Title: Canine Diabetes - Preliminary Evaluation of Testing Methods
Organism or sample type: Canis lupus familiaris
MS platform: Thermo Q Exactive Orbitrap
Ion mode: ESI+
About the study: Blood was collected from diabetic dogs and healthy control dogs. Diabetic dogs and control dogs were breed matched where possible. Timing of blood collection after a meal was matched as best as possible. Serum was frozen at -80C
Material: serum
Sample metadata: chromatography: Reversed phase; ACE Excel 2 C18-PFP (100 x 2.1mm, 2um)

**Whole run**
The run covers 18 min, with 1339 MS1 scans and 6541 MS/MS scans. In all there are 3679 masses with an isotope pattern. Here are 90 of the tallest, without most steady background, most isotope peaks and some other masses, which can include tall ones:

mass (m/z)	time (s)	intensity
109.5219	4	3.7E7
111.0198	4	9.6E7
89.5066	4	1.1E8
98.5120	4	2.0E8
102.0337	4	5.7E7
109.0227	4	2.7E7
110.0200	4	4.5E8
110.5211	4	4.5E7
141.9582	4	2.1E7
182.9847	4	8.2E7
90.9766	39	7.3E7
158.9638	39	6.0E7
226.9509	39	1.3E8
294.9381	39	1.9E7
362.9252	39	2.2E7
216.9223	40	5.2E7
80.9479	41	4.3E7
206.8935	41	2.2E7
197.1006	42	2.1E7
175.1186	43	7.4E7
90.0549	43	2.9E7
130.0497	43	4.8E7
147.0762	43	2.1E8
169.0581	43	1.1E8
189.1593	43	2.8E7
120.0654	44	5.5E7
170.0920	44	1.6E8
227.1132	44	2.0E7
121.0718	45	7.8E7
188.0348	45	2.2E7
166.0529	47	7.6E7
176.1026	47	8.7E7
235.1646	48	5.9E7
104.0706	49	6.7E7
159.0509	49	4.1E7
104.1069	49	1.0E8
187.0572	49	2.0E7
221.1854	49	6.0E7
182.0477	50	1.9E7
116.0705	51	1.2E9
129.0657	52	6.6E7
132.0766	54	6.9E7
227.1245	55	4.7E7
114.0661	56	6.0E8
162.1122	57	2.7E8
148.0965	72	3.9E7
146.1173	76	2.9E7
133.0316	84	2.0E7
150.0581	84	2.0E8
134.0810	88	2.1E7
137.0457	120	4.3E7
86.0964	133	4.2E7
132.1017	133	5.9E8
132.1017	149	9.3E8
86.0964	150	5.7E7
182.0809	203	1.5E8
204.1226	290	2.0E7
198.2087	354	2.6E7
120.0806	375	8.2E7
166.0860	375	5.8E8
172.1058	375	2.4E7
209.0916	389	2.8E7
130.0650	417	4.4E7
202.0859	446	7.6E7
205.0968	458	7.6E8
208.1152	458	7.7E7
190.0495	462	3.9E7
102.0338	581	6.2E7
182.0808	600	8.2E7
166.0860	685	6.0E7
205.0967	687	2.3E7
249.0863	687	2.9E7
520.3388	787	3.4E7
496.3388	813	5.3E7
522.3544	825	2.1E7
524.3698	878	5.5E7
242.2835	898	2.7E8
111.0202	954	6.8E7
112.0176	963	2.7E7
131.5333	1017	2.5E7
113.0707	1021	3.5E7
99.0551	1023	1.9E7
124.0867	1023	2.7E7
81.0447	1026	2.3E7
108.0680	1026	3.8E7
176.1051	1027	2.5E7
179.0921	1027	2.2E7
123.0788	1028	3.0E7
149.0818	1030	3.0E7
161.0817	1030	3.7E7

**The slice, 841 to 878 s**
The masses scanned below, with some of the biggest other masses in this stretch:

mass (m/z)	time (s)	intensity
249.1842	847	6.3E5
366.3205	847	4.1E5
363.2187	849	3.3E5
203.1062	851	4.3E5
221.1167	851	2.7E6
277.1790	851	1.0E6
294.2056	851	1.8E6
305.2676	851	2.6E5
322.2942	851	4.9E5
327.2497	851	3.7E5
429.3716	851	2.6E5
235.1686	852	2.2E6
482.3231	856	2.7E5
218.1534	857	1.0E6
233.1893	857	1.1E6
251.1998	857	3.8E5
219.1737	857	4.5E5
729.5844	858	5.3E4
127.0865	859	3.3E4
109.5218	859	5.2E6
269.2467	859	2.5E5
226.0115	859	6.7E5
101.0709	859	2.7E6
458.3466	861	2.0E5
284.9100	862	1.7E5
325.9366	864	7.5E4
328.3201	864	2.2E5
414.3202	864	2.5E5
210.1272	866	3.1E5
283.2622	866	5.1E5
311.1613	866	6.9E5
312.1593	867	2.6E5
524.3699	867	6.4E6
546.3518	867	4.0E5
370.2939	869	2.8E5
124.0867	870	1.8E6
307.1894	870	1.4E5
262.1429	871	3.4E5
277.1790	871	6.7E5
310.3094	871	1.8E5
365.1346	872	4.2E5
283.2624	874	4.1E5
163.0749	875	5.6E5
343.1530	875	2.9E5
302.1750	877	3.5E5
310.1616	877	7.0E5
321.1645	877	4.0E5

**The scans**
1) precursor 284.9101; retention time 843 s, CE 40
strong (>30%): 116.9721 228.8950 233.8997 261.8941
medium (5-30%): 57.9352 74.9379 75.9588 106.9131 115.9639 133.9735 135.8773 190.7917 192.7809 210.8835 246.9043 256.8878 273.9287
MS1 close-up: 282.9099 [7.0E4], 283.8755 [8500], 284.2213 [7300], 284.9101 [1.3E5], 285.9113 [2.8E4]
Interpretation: Reads as inorganic or metal-containing ion.

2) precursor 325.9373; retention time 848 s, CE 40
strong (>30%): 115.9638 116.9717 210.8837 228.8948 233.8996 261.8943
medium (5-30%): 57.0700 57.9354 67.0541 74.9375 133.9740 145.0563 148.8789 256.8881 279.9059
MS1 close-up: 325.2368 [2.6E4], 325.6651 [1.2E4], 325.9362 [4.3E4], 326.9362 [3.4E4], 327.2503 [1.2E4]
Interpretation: Reads as inorganic or metal-containing ion.

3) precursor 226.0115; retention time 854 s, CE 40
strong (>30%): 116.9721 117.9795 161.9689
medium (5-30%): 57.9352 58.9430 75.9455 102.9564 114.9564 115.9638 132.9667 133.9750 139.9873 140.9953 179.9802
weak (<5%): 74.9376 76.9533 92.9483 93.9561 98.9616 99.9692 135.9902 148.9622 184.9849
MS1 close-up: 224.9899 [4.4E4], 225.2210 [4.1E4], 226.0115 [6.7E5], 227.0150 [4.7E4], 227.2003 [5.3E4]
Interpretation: Reads as inorganic or metal-containing ion.

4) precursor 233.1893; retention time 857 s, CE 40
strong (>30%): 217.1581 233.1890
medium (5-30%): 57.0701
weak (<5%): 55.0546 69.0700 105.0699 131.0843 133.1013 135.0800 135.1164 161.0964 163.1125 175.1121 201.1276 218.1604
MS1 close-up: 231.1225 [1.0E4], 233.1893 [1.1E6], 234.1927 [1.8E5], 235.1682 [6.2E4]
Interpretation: The ion is C16H25O+.
Peak assignments:
- 57.0701 C4H9+
- 133.1013 C10H13+
- 135.1164 C10H15+ (loss of C6H10O)
- 161.0964 C11H13O+ (loss of C5H12)
- 217.1581 C15H21O+ (loss of CH4)
- 233.1890 precursor

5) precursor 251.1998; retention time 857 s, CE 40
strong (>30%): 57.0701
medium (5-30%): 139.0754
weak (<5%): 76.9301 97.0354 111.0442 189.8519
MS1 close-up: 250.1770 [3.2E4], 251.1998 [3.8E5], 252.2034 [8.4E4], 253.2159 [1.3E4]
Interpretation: The ion is C16H27O2+.
Peak assignments:
- 57.0701 C4H9+
- 139.0754 C8H11O2+

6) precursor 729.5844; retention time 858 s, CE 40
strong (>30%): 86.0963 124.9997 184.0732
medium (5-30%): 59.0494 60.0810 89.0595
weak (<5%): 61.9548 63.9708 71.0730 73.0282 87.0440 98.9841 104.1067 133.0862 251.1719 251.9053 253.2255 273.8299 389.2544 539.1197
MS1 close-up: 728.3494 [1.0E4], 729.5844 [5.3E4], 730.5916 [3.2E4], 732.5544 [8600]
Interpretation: Not annotated.

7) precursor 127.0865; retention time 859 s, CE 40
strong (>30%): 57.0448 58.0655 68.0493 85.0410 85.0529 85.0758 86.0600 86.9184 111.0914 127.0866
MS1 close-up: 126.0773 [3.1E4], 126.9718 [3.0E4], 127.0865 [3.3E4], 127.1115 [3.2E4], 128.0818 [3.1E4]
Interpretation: The ion is C6H11N2O+.
Peak assignments:
- 57.0448 C2H5N2+ (loss of C4H6O)
- 58.0655 C3H8N+ (loss of C3H3NO)
- 68.0493 C4H6N+ (loss of C2H5NO)
- 85.0758 C4H9N2+ (loss of C2H2O)
- 86.0600 C4H8NO+ (loss of C2H3N)
- 127.0866 precursor

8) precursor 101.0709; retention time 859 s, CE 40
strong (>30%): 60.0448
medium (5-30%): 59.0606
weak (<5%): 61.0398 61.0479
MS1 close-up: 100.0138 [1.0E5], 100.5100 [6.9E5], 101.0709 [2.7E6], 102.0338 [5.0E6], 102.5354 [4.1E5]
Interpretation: The ion is C4H9N2O+.
Peak assignments:
- 59.0606 C2H7N2+ (loss of C2H2O)
- 60.0448 C2H6NO+ (loss of C2H3N)

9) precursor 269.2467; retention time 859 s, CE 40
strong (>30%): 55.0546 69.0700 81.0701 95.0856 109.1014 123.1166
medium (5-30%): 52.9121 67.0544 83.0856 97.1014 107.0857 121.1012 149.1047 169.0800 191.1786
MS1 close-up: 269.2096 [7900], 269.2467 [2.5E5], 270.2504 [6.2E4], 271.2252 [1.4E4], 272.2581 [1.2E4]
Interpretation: The ion is C17H33O2+.
Peak assignments:
- 55.0546 C4H7+
- 67.0544 C5H7+
- 69.0700 C5H9+
- 81.0701 C6H9+
- 83.0856 C6H11+
- 95.0856 C7H11+
- 97.1014 C7H13+
- 107.0857 C8H11+
- 109.1014 C8H13+
- 121.1012 C9H13+
- 123.1166 C9H15+
- 191.1786 C14H23+

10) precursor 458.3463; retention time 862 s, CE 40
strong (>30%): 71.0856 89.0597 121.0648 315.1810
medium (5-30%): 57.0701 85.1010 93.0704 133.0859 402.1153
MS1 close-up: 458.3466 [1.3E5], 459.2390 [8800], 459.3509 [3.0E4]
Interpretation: The ion is C25H48NO6+.
Peak assignments:
- 57.0701 C4H9+
- 71.0856 C5H11+
- 85.1010 C6H13+
- 93.0704 C7H9+
- 121.0648 C8H9O+
- 315.1810 C16H27O6+

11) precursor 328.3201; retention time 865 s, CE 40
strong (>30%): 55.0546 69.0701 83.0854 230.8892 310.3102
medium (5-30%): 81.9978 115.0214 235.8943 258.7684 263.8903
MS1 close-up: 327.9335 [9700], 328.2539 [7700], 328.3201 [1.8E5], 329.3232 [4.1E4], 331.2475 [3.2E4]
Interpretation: The ion is C20H42NO2+.
Peak assignments:
- 55.0546 C4H7+
- 69.0701 C5H9+
- 83.0854 C6H11+
- 310.3102 C20H40NO+ (loss of H2O)
Ranked candidates for C20H41NO2 [M+H]+:
- 18-(dimethylamino)octadecanoic acid, CN(C)CCCCCCCCCCCCCCCCCC(=O)O (0.17)
- 2-aminoicosanoic acid, CCCCCCCCCCCCCCCCCCC(N)C(=O)O (0.13)
- something else (0.70)

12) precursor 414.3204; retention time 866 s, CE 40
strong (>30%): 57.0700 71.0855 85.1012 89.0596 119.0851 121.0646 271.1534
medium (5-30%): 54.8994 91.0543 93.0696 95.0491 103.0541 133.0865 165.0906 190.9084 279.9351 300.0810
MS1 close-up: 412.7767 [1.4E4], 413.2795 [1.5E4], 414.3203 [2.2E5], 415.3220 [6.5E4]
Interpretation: The ion is C23H44NO5+.
Peak assignments:
- 57.0700 C4H9+
- 71.0855 C5H11+
- 85.1012 C6H13+
- 91.0543 C7H7+
- 93.0696 C7H9+
- 95.0491 C6H7O+
- 103.0541 C8H7+
- 119.0851 C9H11+
- 121.0646 C8H9O+
- 165.0906 C10H13O2+
- 271.1534 C14H23O5+

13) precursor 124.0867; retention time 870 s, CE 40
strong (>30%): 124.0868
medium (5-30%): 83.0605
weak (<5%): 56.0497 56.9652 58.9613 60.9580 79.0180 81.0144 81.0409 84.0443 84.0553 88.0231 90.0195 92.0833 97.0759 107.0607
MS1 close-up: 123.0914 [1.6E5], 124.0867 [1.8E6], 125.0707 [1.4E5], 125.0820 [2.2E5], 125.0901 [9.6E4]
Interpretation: The ion is C6H10N3+.
Peak assignments:
- 56.0497 C3H6N+ (loss of C3H4N2)
- 83.0605 C4H7N2+ (loss of C2H3N)
- 84.0553 C3H6N3+ (loss of C3H4)
- 107.0607 C6H7N2+ (loss of NH3)
- 124.0868 precursor

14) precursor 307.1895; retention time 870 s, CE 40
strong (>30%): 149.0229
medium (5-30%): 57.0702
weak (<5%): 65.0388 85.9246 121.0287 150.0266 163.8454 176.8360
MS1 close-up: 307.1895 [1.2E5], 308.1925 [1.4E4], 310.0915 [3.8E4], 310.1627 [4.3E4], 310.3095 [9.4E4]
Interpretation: The ion is C18H27O4+.
Peak assignments:
- 57.0702 C4H9+
- 65.0388 C5H5+
- 121.0287 C7H5O2+
- 149.0229 C8H5O3+

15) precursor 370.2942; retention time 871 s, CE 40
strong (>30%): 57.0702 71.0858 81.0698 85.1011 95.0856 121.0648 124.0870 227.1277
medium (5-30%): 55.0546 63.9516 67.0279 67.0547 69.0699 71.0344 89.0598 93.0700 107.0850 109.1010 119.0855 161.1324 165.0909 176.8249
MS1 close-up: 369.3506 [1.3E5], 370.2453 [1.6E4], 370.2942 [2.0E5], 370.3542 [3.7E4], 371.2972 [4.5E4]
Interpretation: Ion C21H40NO4+, likely [M+NH4]+ of C21H36O4; structure open.
Peak assignments:
- 55.0546 C4H7+
- 57.0702 C4H9+
- 67.0547 C5H7+
- 69.0699 C5H9+
- 71.0858 C5H11+
- 81.0698 C6H9+
- 85.1011 C6H13+
- 93.0700 C7H9+
- 95.0856 C7H11+
- 107.0850 C8H11+
- 109.1010 C8H13+
- 119.0855 C9H11+
- 121.0648 C8H9O+
- 161.1324 C12H17+
- 165.0909 C10H13O2+
- 227.1277 C12H19O4+
Ranked candidates for C21H36O4 [M+NH4]+:
- 2-[2-[2-(4-nonylphenoxy)ethoxy]ethoxy]ethanol, CCCCCCCCCc1ccc(OCCOCCOCCO)cc1 (0.06)
- CCCCCCC(C)(C)c1ccc(OCCOCCOCCO)cc1 (0.04)
- something else (0.90)

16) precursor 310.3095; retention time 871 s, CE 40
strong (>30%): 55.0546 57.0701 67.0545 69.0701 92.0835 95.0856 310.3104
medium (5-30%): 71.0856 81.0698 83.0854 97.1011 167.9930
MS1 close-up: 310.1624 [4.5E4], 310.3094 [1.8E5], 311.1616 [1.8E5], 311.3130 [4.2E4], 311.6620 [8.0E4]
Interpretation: The ion is C20H40NO+.
Peak assignments:
- 55.0546 C4H7+
- 57.0701 C4H9+
- 67.0545 C5H7+
- 69.0701 C5H9+
- 71.0856 C5H11+
- 81.0698 C6H9+
- 83.0854 C6H11+
- 95.0856 C7H11+
- 97.1011 C7H13+
- 310.3104 precursor

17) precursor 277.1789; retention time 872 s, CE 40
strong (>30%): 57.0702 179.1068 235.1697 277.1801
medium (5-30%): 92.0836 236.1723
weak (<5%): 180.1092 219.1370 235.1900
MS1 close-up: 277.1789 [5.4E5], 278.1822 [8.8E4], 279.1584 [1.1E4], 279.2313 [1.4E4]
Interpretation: Tentatively (2,6-ditert-butyl-4-formylphenyl) acetate, CC(=O)Oc1c(C(C)(C)C)cc(C=O)cc1C(C)(C)C or a related isomer (C17H24O3, [M+H]+).
Peak assignments:
- 57.0702 C4H9+
- 179.1068 C11H15O2+ (loss of C6H10O)
- 219.1370 C14H19O2+ (loss of C3H6O)
- 235.1697 C15H23O2+ (loss of C2H2O)
- 277.1801 precursor
Ranked candidates for C17H24O3 [M+H]+:
- (2,6-ditert-butyl-4-formylphenyl) acetate, CC(=O)Oc1c(C(C)(C)C)cc(C=O)cc1C(C)(C)C (0.21)
- (2,4-ditert-butyl-6-formylphenyl) acetate, CC(=O)Oc1c(C=O)cc(C(C)(C)C)cc1C(C)(C)C (0.05)
- (3,6-ditert-butyl-2-formylphenyl) acetate, CC(=O)Oc1c(C(C)(C)C)ccc(C(C)(C)C)c1C=O (0.03)
- CC(=O)OC=C1C=C(C(C)(C)C)C(=O)C(C(C)(C)C)=C1 (0.03)
- something else (0.68)

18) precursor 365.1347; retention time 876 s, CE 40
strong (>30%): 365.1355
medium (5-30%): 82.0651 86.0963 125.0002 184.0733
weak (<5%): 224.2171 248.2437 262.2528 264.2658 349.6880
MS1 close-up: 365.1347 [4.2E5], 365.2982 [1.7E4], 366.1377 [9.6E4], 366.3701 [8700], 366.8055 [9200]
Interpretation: Unknown.

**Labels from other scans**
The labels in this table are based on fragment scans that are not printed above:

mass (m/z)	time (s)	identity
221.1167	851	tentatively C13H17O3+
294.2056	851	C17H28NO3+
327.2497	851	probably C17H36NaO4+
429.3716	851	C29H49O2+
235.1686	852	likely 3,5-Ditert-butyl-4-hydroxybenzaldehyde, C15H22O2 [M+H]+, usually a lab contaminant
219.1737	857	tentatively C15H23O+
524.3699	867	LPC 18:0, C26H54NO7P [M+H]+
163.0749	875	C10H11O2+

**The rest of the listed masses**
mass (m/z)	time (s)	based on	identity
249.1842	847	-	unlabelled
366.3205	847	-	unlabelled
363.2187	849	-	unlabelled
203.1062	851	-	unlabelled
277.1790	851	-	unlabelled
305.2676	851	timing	probably [M+H]+ of the molecule that gives 327.2497 (C17H36O4)
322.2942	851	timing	probably [M+NH4]+ of the molecule that gives 327.2497 (C17H36O4)
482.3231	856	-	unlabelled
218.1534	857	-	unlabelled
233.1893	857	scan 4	C16H25O+
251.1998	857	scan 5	C16H27O2+
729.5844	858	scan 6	unlabelled
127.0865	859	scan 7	C6H11N2O+
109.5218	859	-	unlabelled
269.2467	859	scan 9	C17H33O2+
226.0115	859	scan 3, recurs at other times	probably an inorganic or metal-containing ion (perhaps background, or a peak's tail)
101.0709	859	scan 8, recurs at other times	C4H9N2O+ (perhaps background, or a peak's tail)
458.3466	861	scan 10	C25H48NO6+
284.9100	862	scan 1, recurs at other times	probably an inorganic or metal-containing ion (perhaps background, or a peak's tail)
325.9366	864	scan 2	probably an inorganic or metal-containing ion
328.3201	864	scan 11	C20H42NO2+
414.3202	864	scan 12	C23H44NO5+
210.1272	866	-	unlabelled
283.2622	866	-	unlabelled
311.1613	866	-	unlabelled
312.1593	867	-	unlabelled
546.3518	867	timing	probably [M+Na]+ of the molecule that gives 524.3699 (LPC 18:0)
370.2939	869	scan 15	probably C21H36O4 [M+NH4]+
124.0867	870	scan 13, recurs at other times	C6H10N3+ (perhaps background, or a peak's tail)
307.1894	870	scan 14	C18H27O4+
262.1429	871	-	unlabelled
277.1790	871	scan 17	tentatively (2,6-ditert-butyl-4-formylphenyl) acetate or an isomer, C17H24O3 [M+H]+, usually a lab contaminant
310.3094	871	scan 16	C20H40NO+
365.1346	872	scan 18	unlabelled
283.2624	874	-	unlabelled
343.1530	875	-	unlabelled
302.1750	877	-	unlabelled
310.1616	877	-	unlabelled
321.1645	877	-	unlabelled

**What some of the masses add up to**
- At 851 s, 3 masses probably come from one molecule, C17H36O4: 327.2497 [M+Na]+, 305.2676 [M+H]+ and 322.2942 [M+NH4]+.
- At 867 s, 2 masses probably come from one molecule, LPC 18:0 (C26H54NO7P): 524.3699 [M+H]+ and 546.3518 [M+Na]+.